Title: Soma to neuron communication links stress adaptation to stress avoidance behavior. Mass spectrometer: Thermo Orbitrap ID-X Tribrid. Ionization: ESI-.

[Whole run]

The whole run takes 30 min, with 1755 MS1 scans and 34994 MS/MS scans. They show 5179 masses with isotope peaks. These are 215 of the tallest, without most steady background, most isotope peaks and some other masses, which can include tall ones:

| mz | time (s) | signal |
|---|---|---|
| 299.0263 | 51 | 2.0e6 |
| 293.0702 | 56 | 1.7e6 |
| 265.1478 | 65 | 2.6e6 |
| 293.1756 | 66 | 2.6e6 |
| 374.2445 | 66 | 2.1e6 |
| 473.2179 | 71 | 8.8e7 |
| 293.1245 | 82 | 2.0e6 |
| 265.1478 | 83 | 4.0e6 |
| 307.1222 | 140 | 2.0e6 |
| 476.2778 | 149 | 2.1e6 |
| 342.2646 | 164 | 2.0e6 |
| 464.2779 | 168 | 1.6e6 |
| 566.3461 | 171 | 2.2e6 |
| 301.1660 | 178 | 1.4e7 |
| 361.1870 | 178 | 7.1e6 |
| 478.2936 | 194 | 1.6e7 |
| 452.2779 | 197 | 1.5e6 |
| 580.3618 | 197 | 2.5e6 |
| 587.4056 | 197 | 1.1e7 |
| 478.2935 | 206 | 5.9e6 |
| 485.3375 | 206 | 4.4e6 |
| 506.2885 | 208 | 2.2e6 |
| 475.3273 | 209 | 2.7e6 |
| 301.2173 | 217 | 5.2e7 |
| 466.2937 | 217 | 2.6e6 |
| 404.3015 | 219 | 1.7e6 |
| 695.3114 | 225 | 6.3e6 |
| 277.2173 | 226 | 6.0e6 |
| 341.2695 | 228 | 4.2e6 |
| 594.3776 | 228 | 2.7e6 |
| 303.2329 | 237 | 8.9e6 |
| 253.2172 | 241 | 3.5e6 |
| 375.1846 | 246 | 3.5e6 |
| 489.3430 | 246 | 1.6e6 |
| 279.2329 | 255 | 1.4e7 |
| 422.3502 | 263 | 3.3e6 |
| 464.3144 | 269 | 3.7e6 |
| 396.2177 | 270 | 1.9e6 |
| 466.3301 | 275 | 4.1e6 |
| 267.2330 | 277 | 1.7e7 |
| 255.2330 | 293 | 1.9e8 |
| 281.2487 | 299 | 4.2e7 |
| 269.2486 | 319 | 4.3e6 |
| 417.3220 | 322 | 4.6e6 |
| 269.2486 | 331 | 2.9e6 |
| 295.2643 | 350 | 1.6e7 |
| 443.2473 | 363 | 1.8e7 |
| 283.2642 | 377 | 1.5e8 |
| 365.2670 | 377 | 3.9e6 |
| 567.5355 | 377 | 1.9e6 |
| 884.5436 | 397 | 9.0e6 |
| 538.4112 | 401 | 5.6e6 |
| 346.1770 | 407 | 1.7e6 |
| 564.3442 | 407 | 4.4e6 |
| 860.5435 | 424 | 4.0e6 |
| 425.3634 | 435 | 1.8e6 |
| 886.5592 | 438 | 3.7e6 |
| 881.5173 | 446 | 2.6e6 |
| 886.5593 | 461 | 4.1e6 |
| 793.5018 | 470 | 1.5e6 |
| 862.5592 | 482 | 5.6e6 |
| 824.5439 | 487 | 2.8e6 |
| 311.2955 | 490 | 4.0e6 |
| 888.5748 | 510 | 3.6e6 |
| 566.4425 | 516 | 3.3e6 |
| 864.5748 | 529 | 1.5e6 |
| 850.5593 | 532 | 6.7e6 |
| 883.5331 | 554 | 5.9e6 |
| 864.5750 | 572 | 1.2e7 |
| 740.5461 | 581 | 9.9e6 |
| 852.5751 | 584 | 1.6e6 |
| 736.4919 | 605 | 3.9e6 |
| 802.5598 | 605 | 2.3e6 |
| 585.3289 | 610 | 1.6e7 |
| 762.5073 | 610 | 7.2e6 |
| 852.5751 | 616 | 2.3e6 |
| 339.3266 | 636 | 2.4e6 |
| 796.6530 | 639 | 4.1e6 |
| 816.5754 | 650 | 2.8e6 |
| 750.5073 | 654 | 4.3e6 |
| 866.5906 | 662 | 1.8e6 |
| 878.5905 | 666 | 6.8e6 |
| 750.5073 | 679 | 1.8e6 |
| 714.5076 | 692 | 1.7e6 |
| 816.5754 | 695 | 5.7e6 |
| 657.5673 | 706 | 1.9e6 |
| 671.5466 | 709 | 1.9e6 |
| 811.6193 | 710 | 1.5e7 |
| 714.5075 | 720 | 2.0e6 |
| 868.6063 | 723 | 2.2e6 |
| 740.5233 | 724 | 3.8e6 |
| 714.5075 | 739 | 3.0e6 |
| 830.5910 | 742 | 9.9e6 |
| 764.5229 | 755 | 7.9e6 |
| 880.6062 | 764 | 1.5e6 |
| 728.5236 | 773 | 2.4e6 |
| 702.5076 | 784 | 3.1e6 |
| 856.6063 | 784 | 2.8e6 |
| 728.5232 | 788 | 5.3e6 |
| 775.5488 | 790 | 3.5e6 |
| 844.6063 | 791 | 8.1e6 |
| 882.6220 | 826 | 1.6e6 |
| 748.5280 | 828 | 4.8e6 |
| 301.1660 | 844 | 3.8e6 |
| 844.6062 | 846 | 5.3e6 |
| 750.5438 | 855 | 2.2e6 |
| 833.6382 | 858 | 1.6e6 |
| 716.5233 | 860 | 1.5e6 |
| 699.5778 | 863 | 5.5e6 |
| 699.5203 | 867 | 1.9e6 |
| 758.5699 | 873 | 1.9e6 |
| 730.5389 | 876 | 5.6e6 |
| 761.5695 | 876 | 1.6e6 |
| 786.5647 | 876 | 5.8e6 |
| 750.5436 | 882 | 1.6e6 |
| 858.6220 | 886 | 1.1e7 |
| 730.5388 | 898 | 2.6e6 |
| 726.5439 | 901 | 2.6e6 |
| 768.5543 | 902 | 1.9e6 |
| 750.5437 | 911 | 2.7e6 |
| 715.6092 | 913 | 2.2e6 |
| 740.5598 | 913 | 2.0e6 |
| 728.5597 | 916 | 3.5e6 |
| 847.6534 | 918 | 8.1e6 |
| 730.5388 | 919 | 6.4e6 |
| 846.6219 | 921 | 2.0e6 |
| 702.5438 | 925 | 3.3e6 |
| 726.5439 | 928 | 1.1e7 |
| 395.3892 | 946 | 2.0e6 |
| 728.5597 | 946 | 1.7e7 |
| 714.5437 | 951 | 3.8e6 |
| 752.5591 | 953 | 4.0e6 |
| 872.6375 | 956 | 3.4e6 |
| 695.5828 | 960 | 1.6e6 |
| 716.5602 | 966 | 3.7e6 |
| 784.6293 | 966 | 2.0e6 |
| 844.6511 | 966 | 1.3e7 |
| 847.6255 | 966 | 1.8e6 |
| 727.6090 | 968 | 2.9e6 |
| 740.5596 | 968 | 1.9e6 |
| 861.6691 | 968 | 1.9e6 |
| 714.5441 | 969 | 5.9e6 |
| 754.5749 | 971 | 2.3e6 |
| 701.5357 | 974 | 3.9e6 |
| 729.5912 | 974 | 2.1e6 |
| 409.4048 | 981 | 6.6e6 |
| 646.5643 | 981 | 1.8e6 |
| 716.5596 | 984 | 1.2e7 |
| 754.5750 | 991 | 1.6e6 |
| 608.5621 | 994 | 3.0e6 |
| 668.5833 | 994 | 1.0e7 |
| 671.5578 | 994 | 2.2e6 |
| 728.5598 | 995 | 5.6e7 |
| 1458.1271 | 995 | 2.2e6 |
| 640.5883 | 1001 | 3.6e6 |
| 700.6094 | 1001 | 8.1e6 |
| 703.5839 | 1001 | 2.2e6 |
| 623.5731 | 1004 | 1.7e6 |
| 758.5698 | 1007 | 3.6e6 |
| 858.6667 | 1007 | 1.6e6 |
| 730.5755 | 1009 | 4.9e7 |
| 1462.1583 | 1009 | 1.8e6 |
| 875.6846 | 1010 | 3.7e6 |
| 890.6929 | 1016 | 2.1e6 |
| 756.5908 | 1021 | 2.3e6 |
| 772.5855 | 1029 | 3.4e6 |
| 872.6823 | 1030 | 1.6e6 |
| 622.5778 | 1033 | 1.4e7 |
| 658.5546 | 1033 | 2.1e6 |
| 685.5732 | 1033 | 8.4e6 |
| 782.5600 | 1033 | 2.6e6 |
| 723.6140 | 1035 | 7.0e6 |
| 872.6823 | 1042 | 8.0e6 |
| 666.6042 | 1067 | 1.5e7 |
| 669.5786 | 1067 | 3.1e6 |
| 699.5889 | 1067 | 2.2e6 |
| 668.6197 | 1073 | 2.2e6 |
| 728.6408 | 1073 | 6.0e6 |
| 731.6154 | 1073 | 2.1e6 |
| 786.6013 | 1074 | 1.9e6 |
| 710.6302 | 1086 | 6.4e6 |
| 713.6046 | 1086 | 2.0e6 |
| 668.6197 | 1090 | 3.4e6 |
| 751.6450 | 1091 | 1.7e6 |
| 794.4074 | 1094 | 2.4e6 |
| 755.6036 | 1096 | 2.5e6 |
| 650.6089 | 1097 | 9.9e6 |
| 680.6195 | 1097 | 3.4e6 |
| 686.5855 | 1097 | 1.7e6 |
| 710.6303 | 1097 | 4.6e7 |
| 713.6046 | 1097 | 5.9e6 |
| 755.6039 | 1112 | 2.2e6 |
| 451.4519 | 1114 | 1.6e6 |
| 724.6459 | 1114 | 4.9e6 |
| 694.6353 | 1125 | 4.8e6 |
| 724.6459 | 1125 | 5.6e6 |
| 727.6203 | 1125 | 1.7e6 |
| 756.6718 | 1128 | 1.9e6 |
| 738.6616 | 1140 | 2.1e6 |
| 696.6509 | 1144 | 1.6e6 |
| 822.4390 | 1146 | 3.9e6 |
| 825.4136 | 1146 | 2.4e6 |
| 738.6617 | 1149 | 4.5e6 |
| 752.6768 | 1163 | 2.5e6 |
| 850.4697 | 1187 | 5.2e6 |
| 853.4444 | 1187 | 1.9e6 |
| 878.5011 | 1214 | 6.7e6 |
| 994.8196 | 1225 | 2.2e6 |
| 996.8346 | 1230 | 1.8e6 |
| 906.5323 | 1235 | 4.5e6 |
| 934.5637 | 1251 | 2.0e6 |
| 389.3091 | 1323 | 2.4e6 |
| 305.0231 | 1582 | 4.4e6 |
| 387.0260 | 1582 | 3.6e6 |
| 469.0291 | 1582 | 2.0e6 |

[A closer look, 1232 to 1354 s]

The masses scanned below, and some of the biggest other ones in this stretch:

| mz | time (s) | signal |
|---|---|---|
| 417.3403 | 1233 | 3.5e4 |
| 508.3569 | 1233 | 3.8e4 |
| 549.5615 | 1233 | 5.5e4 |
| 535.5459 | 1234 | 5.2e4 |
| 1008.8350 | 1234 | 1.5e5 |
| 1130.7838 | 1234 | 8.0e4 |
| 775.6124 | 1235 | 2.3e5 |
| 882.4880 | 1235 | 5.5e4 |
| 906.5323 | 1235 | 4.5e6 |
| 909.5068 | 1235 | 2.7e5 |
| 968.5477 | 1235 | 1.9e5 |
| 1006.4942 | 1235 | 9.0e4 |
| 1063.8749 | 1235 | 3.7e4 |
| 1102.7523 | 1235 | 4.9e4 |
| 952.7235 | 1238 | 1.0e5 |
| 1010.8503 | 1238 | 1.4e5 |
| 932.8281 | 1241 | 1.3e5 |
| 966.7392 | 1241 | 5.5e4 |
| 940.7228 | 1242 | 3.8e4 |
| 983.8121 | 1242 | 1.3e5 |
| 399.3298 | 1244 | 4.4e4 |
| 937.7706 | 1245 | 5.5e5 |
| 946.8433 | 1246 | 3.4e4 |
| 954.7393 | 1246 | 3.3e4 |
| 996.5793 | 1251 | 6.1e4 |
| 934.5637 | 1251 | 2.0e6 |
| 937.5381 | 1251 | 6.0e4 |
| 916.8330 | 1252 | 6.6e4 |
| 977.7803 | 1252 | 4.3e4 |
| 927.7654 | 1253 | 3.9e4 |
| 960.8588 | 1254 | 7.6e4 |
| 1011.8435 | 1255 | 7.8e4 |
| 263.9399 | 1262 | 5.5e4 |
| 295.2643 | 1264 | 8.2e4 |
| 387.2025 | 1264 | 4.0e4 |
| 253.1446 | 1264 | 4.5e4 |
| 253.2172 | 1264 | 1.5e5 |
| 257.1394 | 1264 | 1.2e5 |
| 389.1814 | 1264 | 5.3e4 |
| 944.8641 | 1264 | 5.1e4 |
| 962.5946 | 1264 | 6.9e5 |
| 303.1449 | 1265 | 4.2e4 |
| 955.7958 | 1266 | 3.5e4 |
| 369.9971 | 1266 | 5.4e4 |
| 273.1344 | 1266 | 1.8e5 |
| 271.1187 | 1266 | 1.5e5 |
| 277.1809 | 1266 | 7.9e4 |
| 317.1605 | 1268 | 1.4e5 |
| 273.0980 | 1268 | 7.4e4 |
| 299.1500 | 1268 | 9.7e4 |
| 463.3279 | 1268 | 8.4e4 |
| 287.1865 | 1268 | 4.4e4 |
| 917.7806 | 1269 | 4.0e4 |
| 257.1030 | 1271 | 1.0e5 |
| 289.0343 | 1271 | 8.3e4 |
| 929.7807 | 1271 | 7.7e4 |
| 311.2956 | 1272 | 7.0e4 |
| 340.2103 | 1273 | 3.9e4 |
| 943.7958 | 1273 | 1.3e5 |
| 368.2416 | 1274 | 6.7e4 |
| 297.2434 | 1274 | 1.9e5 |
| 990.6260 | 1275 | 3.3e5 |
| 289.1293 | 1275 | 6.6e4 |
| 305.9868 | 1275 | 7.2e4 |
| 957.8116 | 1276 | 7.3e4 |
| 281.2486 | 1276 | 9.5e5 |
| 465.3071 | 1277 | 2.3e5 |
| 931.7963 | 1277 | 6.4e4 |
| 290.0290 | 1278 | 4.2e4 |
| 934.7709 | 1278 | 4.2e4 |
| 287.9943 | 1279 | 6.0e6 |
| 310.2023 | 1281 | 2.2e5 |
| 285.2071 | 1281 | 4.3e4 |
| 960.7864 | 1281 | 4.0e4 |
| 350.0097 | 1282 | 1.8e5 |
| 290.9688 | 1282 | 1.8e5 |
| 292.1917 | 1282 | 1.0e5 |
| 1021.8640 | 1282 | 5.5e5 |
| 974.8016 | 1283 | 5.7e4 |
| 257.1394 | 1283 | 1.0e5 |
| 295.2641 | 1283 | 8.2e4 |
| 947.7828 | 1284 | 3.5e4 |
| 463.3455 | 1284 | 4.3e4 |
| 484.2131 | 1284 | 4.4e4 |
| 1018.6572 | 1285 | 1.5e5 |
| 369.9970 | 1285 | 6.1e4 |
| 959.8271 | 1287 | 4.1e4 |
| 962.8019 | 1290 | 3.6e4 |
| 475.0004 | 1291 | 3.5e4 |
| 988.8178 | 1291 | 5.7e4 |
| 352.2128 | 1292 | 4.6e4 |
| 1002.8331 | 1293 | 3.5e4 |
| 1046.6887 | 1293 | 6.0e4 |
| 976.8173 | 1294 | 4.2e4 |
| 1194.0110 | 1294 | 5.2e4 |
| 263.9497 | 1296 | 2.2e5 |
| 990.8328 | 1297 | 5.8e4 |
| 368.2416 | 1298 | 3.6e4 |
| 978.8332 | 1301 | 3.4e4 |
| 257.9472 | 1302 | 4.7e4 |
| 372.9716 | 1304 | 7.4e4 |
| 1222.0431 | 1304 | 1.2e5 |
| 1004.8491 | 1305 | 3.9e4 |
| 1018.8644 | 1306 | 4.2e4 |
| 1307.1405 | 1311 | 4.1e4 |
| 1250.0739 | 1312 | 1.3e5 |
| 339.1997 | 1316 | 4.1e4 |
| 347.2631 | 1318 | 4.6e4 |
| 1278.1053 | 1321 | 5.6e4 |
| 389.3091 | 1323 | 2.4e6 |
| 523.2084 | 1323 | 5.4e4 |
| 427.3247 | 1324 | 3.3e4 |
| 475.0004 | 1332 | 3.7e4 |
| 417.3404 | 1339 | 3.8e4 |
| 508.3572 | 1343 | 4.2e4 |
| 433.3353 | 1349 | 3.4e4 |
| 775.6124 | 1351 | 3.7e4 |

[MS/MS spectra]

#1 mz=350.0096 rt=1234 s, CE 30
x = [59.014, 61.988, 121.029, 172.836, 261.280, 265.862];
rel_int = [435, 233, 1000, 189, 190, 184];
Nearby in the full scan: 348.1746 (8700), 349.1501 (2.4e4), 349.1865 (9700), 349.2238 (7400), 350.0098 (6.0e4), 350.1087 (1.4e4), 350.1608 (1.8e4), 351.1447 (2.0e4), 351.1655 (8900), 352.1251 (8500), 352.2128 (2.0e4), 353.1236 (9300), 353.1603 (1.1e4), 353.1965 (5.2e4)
No confident match or formula.

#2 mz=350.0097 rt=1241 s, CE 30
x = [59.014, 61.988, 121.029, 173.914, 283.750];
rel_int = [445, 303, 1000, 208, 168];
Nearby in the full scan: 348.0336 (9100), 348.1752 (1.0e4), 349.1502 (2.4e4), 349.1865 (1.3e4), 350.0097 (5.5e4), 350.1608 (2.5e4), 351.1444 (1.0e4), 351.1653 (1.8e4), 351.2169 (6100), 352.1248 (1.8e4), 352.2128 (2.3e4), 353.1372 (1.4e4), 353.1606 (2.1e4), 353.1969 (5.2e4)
Ranked ion formulas (unconfirmed): C16H7F3NO3S-, score 0.11.

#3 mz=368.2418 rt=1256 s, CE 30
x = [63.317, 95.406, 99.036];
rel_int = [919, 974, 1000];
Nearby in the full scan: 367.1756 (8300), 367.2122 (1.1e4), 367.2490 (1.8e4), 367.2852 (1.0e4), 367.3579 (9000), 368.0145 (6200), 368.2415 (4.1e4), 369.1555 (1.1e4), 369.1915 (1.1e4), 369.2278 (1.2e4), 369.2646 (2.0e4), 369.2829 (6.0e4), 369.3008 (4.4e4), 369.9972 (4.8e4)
Ion formula probably C18H35NNaO5-. Another ion of the same compound would help confirm this. Some main peaks are unassigned, so the spectrum may be mixed.

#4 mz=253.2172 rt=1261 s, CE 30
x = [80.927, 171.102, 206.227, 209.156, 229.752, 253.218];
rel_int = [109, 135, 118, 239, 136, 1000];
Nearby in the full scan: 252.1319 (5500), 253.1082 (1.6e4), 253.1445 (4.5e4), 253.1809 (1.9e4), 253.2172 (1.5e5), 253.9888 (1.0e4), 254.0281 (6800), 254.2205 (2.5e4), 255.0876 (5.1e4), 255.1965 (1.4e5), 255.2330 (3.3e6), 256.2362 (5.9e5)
Ion formula C16H29O2-; adduct and structure open. This scan alone may not settle the call.

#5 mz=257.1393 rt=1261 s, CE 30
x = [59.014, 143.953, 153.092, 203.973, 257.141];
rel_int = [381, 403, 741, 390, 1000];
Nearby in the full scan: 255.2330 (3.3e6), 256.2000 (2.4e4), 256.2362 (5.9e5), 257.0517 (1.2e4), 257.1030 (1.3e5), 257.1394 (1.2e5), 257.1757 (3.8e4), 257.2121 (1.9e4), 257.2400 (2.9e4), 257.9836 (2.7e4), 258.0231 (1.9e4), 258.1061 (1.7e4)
Ion formula probably C13H21O5-. Confidence 0.85. The spectrum may be mixed.
Peak formulas, by exact mass: m/z 59.014 C2H3O2- | m/z 153.092 C9H13O2- | m/z 257.141 C13H21O5- (precursor)

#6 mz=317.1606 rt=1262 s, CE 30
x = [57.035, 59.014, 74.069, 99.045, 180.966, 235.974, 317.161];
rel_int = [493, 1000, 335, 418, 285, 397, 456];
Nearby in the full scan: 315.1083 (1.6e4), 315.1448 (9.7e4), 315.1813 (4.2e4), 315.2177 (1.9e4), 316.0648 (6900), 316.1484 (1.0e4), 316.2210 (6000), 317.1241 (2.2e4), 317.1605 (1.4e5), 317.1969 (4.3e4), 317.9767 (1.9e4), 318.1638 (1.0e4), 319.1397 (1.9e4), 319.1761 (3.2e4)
Ion formula probably C15H25O7-. Confidence 0.84.
Peak formulas, by exact mass: m/z 57.035 C3H5O- | m/z 59.014 C2H3O2- | m/z 99.045 C5H7O2- | m/z 317.161 C15H25O7- (precursor)

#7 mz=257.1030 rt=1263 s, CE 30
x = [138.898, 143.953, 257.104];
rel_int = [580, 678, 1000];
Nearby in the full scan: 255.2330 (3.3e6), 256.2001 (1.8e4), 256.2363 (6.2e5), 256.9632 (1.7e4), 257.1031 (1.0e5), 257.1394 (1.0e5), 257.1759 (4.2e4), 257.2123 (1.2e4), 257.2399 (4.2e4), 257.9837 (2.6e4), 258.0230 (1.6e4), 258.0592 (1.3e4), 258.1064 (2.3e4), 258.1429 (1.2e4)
Ion formula probably C12H17O6-. This scan alone may not settle the call. The spectrum may be mixed.

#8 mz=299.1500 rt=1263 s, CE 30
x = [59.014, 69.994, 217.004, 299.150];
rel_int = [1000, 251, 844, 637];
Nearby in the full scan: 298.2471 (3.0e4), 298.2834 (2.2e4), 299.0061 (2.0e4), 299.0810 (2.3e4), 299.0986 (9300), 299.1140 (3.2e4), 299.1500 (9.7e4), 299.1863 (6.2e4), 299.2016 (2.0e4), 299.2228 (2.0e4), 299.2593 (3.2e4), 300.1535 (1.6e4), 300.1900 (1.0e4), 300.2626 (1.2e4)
Ion formula C15H23O6-; adduct and structure open. This scan alone may not settle the call. The spectrum may be mixed.

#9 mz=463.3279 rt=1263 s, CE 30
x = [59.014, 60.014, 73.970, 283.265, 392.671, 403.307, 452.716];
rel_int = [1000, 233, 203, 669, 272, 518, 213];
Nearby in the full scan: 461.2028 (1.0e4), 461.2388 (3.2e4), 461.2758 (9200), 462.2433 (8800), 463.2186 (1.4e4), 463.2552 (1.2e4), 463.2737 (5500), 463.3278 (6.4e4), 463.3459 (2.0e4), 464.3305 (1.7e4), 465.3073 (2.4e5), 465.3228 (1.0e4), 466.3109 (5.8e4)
Ion formula probably C24H47O8-. Another ion of the same compound would help confirm this. Confidence 0.85.
Peak formulas, by exact mass: m/z 59.014 C2H3O2- | m/z 283.265 C18H35O2- | m/z 403.307 C22H43O6- (C2H4O2 lost)

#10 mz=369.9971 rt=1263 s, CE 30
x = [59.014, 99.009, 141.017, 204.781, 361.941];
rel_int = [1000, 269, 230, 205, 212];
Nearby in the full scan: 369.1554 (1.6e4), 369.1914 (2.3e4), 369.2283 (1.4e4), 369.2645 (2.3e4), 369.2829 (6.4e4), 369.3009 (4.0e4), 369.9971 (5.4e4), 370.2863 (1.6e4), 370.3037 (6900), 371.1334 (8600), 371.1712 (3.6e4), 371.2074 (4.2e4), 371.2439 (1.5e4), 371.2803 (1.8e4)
Tentatively Batabulin, COc1ccc(NS(=O)(=O)c2c(F)c(F)c(F)c(F)c2F)cc1F or a related isomer (C13H7F6NO3S, [M-H]-). Confidence 0.51. The spectrum may be mixed.
Peak formulas, by exact mass: m/z 59.014 C2H3O2-
Possible structures for C13H7F6NO3S [M-H]- (probability): Batabulin, COc1ccc(NS(=O)(=O)c2c(F)c(F)c(F)c(F)c2F)cc1F, p=0.32 | none of these, p=0.68

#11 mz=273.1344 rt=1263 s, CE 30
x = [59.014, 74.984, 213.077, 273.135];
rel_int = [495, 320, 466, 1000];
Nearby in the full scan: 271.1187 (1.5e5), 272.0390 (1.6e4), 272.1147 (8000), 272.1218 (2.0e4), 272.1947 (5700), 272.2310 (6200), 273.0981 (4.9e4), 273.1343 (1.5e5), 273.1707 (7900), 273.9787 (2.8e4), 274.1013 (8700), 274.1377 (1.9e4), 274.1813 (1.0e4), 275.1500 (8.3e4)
Ion formula probably C13H21O6-. Confidence 0.54.
Peak formulas, by exact mass: m/z 59.014 C2H3O2- | m/z 213.077 C10H13O5- (C3H8O lost) | m/z 273.135 C13H21O6- (precursor)

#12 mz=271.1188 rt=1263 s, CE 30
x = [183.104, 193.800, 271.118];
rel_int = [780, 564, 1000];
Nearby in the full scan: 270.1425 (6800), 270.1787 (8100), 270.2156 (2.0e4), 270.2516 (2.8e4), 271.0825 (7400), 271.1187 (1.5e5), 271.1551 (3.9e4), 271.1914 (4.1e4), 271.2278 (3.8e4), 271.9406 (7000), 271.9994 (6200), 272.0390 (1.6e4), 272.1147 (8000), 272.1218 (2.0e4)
Ion formula C13H19O6-; adduct and structure open. This scan alone may not settle the call.

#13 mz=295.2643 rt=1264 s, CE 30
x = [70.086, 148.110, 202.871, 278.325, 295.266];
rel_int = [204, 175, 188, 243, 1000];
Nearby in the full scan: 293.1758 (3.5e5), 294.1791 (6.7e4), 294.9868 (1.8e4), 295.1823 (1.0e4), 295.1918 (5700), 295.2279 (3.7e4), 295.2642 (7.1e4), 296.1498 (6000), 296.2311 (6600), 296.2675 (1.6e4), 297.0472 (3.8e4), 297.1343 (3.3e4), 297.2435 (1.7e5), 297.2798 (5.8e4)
Ion formula C19H35O2-; adduct and structure open. This scan alone may not settle the call.

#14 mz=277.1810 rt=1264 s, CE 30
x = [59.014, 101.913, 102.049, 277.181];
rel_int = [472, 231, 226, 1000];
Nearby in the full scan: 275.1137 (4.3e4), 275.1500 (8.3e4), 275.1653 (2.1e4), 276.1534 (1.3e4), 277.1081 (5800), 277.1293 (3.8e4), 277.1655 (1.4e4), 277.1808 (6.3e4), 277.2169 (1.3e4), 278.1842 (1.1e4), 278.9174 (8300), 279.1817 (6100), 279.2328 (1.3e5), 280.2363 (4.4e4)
Ion formula probably C17H25O3-. Confidence 0.76. The spectrum may be mixed.
Peak formulas, by exact mass: m/z 59.014 C2H3O2- | m/z 277.181 C17H25O3- (precursor)

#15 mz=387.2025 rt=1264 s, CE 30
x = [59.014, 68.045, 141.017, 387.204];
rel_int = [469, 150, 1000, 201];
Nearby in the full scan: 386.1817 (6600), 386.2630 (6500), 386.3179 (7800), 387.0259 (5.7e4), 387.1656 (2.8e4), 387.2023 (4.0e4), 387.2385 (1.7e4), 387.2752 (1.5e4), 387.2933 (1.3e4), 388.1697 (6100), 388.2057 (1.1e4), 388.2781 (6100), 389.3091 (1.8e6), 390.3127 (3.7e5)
Ion formula probably C19H31O8-. This scan alone may not settle the call. Some main peaks are unassigned, so the spectrum may be mixed. The spectrum may be mixed.

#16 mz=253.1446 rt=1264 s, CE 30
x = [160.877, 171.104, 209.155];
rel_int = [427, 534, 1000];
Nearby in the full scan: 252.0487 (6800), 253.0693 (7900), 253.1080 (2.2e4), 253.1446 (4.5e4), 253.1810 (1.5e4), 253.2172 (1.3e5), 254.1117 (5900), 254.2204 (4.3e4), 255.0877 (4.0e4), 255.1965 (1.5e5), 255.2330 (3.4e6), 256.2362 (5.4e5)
Ion C14H21O4-, likely [M-H]- of C14H22O4; structure open. Confidence 0.81. The spectrum may be mixed.
Peak formulas, by exact mass: m/z 209.155 C13H21O2- (CO2 lost)
Possible structures for C14H22O4 [M-H]- (probability): C=C1C(=O)OC(CCCCCCCC)C1C(=O)O, p=0.26 | 4-methyl-2-octyl-5-oxo-2H-furan-3-carboxylic acid, CCCCCCCCC1OC(=O)C(C)=C1C(=O)O, p=0.06 | none of these, p=0.68

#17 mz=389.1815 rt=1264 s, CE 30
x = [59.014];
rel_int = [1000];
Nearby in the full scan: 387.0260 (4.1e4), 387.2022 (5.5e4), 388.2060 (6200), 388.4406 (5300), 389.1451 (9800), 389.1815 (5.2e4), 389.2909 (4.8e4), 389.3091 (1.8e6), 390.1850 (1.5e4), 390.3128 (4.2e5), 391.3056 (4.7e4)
Ion formula C18H29O9-; adduct and structure open. This scan alone may not settle the call. Confidence 0.91. The spectrum may be mixed.
Peak formulas, by exact mass: m/z 59.014 C2H3O2-

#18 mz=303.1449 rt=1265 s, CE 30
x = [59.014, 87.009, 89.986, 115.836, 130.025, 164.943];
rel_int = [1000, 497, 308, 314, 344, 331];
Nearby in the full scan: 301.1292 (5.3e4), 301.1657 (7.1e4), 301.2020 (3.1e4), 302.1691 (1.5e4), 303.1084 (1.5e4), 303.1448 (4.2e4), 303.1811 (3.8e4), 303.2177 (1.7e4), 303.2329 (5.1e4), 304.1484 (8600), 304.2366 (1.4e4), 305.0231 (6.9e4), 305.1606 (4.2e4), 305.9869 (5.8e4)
Ion formula C14H23O7-; adduct and structure open. This scan alone may not settle the call. Confidence 0.96. The spectrum may be mixed.
Peak formulas, by exact mass: m/z 59.014 C2H3O2- | m/z 87.009 C3H3O3-

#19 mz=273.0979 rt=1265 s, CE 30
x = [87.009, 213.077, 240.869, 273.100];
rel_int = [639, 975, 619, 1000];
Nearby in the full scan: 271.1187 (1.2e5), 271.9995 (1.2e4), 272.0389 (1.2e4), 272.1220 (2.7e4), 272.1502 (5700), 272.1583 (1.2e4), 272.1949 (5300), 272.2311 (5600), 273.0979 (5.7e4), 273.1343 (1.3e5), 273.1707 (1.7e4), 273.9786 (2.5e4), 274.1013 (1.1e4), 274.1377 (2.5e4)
Ion formula probably C12H17O7-. Confidence 0.64. The spectrum may be mixed.
Peak formulas, by exact mass: m/z 87.009 C3H3O3- | m/z 213.077 C10H13O5- (C2H4O2 lost) | m/z 273.100 C12H17O7- (precursor)

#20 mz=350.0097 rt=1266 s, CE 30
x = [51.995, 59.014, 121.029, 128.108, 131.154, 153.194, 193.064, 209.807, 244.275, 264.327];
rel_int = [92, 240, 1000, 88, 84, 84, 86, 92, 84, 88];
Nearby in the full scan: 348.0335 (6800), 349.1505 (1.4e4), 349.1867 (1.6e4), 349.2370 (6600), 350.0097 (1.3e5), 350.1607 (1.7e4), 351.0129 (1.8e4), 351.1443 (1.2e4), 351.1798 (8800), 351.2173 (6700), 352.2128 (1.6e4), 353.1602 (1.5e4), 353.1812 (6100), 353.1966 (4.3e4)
Ranked ion formulas (unconfirmed): C13H10N3O5P2-, score 0.16.

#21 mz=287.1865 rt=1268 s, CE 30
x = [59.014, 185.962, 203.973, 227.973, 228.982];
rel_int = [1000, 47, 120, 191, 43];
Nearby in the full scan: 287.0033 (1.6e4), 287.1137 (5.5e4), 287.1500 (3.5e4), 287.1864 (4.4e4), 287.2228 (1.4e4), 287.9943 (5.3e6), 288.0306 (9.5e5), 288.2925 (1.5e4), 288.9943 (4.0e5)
Ion formula probably C15H27O5-. Another ion of the same compound would help confirm this. Confidence 0.78. The spectrum may be mixed.
Peak formulas, by exact mass: m/z 59.014 C2H3O2-

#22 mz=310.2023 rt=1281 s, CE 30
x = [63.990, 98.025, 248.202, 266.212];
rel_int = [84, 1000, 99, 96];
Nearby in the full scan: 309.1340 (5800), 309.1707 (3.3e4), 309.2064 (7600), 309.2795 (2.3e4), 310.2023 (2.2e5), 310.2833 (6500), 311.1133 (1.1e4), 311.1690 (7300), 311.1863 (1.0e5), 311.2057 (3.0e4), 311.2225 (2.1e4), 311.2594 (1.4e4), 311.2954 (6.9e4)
Ion formula probably C17H28NO4-. Confidence 0.85.
Peak formulas, by exact mass: m/z 98.025 C4H4NO2- | m/z 248.202 C16H26NO- (CH2O3 lost) | m/z 266.212 C16H28NO2- (CO2 lost)

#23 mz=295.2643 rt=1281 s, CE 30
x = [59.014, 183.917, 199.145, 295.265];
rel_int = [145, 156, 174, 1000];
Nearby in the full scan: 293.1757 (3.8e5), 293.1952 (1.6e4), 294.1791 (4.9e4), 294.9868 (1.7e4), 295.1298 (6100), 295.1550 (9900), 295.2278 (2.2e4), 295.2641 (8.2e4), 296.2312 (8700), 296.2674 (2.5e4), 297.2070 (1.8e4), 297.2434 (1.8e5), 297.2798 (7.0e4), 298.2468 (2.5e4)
Ion formula probably C19H35O2-. This scan alone may not settle the call.

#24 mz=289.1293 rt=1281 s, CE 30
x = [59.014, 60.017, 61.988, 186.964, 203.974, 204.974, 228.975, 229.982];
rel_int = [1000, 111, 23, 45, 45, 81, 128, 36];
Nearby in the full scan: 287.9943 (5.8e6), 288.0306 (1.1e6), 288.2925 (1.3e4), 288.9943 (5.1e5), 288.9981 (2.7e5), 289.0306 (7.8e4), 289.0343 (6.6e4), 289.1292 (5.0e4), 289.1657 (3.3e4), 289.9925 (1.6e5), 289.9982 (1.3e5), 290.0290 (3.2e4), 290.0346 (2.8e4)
Ion formula probably C13H21O7-. Another ion of the same compound would help confirm this. Confidence 0.88. The spectrum may be mixed.
Peak formulas, by exact mass: m/z 59.014 C2H3O2-

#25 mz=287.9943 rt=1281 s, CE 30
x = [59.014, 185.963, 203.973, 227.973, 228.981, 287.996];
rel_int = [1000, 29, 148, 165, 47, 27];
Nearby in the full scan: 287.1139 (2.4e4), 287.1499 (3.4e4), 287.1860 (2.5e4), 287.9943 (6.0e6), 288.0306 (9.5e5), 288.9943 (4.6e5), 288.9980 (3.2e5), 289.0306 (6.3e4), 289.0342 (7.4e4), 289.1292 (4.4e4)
Losses from the precursor: C2H4O2 to 227.973. Ranked ion formulas (unconfirmed): C8H8N3O5P2-, score 0.66. Top candidate: [M-H]- of C8H9N3O5P2. If C8H8N3O5P2-: assigned ions: 227.973 C6H4N3O3P2-, 203.973 C4H4N3O3P2-, 59.014 C2H3O2-.

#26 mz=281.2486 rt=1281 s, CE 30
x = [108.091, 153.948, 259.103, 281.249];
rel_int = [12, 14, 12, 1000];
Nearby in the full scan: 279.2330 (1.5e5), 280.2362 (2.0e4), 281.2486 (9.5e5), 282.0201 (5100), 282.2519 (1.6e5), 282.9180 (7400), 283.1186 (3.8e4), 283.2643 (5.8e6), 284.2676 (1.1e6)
Ion formula probably C18H33O2-. May be an in-source fragment.

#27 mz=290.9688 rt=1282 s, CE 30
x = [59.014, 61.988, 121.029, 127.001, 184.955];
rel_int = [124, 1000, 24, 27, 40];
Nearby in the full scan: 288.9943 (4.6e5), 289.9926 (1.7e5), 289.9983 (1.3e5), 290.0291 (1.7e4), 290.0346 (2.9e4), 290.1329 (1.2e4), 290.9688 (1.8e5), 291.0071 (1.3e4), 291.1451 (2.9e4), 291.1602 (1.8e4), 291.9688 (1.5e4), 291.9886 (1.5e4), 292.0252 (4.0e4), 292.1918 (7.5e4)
Ranked ion formulas (unconfirmed): C8H5Cl2N4O4-, score 0.08.

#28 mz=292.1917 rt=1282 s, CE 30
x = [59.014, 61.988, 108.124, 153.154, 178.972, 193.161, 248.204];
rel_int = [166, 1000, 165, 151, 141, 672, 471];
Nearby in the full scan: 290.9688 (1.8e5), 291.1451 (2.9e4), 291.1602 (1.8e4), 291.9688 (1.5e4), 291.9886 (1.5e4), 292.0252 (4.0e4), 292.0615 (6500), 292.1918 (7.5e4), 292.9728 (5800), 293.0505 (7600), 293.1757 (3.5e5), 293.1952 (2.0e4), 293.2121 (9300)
Ion formula C17H26NO3-; adduct and structure open. This scan alone may not settle the call. The spectrum may be mixed.

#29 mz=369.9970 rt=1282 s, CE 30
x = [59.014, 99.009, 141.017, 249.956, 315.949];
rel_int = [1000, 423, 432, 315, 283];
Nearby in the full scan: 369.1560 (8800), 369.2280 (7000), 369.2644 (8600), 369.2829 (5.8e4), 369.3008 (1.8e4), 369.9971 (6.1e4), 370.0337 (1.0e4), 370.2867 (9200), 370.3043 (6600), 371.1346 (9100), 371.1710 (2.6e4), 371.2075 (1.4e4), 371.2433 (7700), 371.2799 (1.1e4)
Ion formula probably C13H6F6NO3S-. This scan alone may not settle the call. Confidence 0.88. The spectrum may be mixed.
Peak formulas, by exact mass: m/z 59.014 C2H3O2-
Possible structures for C13H7F6NO3S [M-H]- (probability): Batabulin, COc1ccc(NS(=O)(=O)c2c(F)c(F)c(F)c(F)c2F)cc1F, p=0.21 | none of these, p=0.79

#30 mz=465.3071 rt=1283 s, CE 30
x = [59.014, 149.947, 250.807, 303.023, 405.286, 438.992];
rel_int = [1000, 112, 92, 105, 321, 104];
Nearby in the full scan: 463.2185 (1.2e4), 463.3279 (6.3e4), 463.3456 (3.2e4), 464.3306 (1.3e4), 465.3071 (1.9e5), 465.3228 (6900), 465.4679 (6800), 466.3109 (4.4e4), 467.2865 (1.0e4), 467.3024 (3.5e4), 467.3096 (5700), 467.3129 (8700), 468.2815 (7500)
Losses from the precursor: C2H4O2 to 405.286. Ranked ion formulas (unconfirmed): C23H45O9-, score 0.43.

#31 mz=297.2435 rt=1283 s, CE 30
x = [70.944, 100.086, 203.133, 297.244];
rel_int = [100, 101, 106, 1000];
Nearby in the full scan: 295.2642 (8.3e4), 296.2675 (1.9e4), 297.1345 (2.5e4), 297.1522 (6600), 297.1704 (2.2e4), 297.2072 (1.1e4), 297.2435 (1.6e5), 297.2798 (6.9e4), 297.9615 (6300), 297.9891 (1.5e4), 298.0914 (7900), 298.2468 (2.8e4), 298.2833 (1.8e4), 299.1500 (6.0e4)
Ion formula probably C18H33O3-.

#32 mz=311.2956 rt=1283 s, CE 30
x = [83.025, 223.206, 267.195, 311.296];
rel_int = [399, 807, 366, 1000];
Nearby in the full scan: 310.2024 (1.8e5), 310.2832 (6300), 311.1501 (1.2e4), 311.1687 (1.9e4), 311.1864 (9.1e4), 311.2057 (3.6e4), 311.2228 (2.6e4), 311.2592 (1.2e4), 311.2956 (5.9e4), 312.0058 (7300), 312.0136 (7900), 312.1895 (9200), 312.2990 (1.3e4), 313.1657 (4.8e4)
Ion formula probably C20H39O2-. Confidence 0.70. The spectrum may be mixed.
Peak formulas, by exact mass: m/z 223.206 C15H27O- (C5H12O lost) | m/z 311.296 C20H39O2- (precursor)

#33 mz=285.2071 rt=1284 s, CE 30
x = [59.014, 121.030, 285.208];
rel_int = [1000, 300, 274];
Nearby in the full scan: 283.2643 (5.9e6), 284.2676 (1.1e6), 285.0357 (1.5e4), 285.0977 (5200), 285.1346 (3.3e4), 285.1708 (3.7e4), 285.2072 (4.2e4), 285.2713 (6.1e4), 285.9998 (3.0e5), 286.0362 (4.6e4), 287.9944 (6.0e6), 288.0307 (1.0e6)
Ion formula probably C16H29O4-. Confidence 0.78. The spectrum may be mixed.
Peak formulas, by exact mass: m/z 59.014 C2H3O2- | m/z 121.030 C7H5O2- | m/z 285.208 C16H29O4- (precursor)

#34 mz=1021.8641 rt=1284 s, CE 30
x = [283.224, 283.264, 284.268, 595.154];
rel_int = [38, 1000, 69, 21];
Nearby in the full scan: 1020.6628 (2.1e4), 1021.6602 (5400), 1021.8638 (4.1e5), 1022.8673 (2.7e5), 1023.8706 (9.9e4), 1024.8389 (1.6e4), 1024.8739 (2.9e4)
Tentatively Sorbitan tristearate, CCCCCCCCCCCCCCCCCC(=O)OCC(OC(=O)CCCCCCCCCCCCCCCCC)C1OCC(O)C1OC(=O)CCCCCCCCCCCCCCCCC or a related isomer (C60H114O8, [M+CH3COO]-). Confidence 0.51.
Peak formulas, by exact mass: m/z 283.264 C18H35O2-
Possible structures for C60H114O8 [M+CH3COO]- (probability): Sorbitan tristearate, CCCCCCCCCCCCCCCCCC(=O)OCC(OC(=O)CCCCCCCCCCCCCCCCC)C1OCC(O)C1OC(=O)CCCCCCCCCCCCCCCCC, p=0.20 | none of these, p=0.80

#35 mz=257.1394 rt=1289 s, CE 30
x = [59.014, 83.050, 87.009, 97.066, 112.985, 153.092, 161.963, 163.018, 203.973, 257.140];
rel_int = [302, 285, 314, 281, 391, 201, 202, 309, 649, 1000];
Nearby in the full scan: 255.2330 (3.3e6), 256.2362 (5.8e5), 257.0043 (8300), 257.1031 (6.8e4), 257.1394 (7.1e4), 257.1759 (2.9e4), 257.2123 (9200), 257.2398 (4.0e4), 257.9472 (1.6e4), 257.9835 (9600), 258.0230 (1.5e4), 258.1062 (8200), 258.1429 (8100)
Ion formula C13H21O5-; adduct and structure open. Confidence 0.97. The spectrum may be mixed.
Peak formulas, by exact mass: m/z 59.014 C2H3O2- | m/z 83.050 C5H7O- | m/z 87.009 C3H3O3- | m/z 97.066 C6H9O- | m/z 153.092 C9H13O2- | m/z 257.140 C13H21O5- (precursor)

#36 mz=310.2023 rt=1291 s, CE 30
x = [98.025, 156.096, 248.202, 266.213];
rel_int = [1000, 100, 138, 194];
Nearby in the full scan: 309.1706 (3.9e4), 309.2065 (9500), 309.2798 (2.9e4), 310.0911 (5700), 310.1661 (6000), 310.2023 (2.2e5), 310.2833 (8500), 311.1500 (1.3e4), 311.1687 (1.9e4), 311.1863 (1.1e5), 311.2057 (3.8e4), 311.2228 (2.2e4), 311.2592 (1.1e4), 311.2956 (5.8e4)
Ion formula probably C17H28NO4-. Confidence 0.72.
Peak formulas, by exact mass: m/z 98.025 C4H4NO2- | m/z 248.202 C16H26NO- (CH2O3 lost) | m/z 266.213 C16H28NO2- (CO2 lost)

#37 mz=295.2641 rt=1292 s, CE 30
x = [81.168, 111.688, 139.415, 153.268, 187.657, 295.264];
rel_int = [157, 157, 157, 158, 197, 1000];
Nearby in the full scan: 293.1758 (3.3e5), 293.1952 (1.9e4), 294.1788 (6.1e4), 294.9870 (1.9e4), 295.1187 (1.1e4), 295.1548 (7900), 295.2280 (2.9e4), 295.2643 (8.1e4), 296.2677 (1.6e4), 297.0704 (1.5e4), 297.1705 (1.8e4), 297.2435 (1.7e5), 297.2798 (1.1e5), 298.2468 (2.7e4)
Ion formula C19H35O2-; adduct and structure open. This scan alone may not settle the call.

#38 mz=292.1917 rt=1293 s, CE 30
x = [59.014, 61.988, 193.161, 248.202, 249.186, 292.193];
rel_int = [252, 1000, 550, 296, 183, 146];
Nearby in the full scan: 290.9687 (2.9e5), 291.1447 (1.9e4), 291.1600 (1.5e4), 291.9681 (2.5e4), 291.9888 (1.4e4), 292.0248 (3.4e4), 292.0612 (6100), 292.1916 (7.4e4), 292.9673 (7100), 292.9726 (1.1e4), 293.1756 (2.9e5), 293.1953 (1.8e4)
Ion formula C17H26NO3-; adduct and structure open. This scan alone may not settle the call. Confidence 0.94. The spectrum may be mixed.
Peak formulas, by exact mass: m/z 59.014 C2H3O2- | m/z 193.161 C13H21O- (C4H5NO2 lost) | m/z 248.202 C16H26NO- (CO2 lost) | m/z 249.186 C16H25O2- (HNCO lost) | m/z 292.193 C17H26NO3- (precursor)

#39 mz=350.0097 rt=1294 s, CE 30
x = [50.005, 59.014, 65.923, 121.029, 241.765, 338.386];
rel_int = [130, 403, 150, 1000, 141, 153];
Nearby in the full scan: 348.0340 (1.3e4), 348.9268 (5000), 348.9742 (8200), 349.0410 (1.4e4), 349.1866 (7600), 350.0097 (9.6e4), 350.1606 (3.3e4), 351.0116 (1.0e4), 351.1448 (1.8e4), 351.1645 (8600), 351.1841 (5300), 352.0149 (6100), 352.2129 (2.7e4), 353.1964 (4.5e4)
Ranked ion formulas (unconfirmed): C16H7F3NO3S-, score 0.19.

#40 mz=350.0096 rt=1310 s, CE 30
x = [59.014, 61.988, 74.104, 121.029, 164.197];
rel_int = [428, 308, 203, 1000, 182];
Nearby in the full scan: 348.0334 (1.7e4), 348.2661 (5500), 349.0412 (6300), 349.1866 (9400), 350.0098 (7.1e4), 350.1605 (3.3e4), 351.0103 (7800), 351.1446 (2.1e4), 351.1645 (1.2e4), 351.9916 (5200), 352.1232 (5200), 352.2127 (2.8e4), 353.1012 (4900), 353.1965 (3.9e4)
No confident match or formula.

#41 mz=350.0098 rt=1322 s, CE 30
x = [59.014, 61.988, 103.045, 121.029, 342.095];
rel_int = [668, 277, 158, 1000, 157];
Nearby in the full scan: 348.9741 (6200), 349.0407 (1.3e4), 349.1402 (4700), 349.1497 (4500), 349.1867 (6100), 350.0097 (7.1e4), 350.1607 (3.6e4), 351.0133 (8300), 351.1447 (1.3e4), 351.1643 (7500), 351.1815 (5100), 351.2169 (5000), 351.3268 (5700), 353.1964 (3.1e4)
Ranked ion formulas (unconfirmed): C13H10N3O5P2-, score 0.24; C16H7F3NO3S-, score 0.15.

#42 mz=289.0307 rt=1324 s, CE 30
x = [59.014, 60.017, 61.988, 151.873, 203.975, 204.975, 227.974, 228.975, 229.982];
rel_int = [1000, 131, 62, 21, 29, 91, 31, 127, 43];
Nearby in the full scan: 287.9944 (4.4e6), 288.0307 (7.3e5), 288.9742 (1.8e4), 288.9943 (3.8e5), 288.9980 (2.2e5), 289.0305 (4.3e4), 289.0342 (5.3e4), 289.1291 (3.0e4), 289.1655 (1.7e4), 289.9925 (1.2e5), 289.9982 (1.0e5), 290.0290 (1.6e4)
No annotation. The spectrum may be mixed.

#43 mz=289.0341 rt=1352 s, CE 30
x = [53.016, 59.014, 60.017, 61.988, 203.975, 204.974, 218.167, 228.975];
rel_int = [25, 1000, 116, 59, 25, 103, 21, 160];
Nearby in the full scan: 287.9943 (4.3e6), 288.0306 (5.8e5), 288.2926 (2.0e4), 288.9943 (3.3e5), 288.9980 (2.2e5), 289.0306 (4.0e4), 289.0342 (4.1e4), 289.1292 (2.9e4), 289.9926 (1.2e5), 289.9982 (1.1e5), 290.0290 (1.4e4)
Ranked ion formulas (unconfirmed): C9H10ClN4O5-, score 0.13. The spectrum may be mixed.

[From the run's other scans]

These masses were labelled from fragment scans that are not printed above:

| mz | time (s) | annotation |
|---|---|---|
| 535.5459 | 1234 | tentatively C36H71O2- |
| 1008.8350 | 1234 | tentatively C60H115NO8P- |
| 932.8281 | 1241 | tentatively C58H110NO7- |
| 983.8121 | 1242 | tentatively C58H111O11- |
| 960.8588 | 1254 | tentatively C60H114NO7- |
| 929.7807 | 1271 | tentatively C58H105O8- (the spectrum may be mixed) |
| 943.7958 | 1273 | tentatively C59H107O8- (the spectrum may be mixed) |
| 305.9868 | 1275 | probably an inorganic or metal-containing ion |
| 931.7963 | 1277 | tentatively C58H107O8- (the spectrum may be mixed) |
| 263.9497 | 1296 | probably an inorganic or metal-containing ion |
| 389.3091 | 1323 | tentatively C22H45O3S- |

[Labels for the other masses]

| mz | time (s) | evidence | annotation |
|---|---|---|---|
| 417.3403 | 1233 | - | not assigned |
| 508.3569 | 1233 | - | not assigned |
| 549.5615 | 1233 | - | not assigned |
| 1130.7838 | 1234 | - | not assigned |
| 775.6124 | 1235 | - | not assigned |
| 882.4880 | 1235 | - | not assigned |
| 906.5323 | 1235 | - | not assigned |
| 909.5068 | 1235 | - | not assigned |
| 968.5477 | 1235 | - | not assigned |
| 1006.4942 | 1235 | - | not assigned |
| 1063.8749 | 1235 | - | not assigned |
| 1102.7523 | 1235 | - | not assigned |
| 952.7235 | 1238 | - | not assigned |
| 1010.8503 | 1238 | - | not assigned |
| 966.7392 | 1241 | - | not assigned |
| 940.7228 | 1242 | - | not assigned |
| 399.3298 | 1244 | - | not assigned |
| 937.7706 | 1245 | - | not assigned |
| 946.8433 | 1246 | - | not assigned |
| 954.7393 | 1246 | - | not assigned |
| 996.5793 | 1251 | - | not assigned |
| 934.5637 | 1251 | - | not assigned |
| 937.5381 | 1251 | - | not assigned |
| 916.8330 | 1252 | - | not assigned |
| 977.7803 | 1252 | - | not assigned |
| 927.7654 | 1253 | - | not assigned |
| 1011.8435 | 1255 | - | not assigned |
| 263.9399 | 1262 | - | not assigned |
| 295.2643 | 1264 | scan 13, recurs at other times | probably C19H35O2- (perhaps background, or a peak's tail) |
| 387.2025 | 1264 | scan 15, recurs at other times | tentatively C19H31O8- (the spectrum may be mixed) (perhaps background, or a peak's tail) |
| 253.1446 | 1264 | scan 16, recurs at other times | probably C14H22O4 [M-H]- (the spectrum may be mixed) (perhaps background, or a peak's tail) |
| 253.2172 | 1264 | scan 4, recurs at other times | probably C16H29O2- (perhaps background, or a peak's tail) |
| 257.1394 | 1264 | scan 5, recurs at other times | tentatively C13H21O5- (the spectrum may be mixed) (perhaps background, or a peak's tail) |
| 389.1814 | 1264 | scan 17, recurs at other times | probably C18H29O9- (the spectrum may be mixed) (perhaps background, or a peak's tail) |
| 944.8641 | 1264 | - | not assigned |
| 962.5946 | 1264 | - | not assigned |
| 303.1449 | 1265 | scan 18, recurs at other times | probably C14H23O7- (the spectrum may be mixed) (perhaps background, or a peak's tail) |
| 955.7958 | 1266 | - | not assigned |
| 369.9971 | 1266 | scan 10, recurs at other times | tentatively Batabulin or an isomer, C13H7F6NO3S [M-H]- (the spectrum may be mixed) (perhaps background, or a peak's tail) |
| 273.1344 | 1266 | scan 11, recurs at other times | tentatively C13H21O6- (perhaps background, or a peak's tail) |
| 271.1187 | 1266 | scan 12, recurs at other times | probably C13H19O6- (perhaps background, or a peak's tail) |
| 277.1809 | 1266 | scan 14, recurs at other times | tentatively C17H25O3- (the spectrum may be mixed) (perhaps background, or a peak's tail) |
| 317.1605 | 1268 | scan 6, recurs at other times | tentatively C15H25O7- (perhaps background, or a peak's tail) |
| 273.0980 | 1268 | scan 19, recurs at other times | tentatively C12H17O7- (the spectrum may be mixed) (perhaps background, or a peak's tail) |
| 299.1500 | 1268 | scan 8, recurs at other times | probably C15H23O6- (the spectrum may be mixed) (perhaps background, or a peak's tail) |
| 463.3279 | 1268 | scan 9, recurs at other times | tentatively C24H47O8- (perhaps background, or a peak's tail) |
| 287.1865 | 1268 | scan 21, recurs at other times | tentatively C15H27O5- (the spectrum may be mixed) (perhaps background, or a peak's tail) |
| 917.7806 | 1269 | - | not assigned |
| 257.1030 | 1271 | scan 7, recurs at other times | tentatively C12H17O6- (the spectrum may be mixed) (perhaps background, or a peak's tail) |
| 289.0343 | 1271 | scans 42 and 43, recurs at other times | not assigned (perhaps background, or a peak's tail) |
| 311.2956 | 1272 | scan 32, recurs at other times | tentatively C20H39O2- (the spectrum may be mixed) (perhaps background, or a peak's tail) |
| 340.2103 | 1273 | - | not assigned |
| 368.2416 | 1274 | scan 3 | tentatively C18H35NNaO5- (the spectrum may be mixed) |
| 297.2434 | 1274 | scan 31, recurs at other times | tentatively C18H33O3- (perhaps background, or a peak's tail) |
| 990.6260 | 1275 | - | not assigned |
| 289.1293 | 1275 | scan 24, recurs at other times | tentatively C13H21O7- (the spectrum may be mixed) (perhaps background, or a peak's tail) |
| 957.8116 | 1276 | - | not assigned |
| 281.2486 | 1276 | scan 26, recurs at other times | tentatively C18H33O2- (perhaps background, or a peak's tail) |
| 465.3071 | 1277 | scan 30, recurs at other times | not assigned (perhaps background, or a peak's tail) |
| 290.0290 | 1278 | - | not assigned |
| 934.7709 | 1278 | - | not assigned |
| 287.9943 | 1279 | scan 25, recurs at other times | not assigned (perhaps background, or a peak's tail) |
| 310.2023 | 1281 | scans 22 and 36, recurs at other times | tentatively C17H28NO4- (perhaps background, or a peak's tail) |
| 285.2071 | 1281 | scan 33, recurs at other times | tentatively C16H29O4- (the spectrum may be mixed) (perhaps background, or a peak's tail) |
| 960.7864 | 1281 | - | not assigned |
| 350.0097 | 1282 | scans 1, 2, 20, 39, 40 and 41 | not assigned |
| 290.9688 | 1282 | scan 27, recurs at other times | not assigned (perhaps background, or a peak's tail) |
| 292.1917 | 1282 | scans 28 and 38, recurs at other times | probably C17H26NO3- (the spectrum may be mixed) (perhaps background, or a peak's tail) |
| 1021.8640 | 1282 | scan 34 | tentatively Sorbitan tristearate or an isomer, C60H114O8 [M+CH3COO]- |
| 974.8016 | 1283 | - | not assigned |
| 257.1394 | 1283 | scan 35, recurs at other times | C13H21O5- (the spectrum may be mixed) (perhaps background, or a peak's tail) |
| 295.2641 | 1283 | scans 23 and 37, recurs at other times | tentatively C19H35O2- (perhaps background, or a peak's tail) |
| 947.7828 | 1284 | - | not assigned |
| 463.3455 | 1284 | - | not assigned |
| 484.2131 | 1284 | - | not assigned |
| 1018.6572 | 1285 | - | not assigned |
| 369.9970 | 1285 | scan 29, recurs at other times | tentatively C13H6F6NO3S- (the spectrum may be mixed) (perhaps background, or a peak's tail) |
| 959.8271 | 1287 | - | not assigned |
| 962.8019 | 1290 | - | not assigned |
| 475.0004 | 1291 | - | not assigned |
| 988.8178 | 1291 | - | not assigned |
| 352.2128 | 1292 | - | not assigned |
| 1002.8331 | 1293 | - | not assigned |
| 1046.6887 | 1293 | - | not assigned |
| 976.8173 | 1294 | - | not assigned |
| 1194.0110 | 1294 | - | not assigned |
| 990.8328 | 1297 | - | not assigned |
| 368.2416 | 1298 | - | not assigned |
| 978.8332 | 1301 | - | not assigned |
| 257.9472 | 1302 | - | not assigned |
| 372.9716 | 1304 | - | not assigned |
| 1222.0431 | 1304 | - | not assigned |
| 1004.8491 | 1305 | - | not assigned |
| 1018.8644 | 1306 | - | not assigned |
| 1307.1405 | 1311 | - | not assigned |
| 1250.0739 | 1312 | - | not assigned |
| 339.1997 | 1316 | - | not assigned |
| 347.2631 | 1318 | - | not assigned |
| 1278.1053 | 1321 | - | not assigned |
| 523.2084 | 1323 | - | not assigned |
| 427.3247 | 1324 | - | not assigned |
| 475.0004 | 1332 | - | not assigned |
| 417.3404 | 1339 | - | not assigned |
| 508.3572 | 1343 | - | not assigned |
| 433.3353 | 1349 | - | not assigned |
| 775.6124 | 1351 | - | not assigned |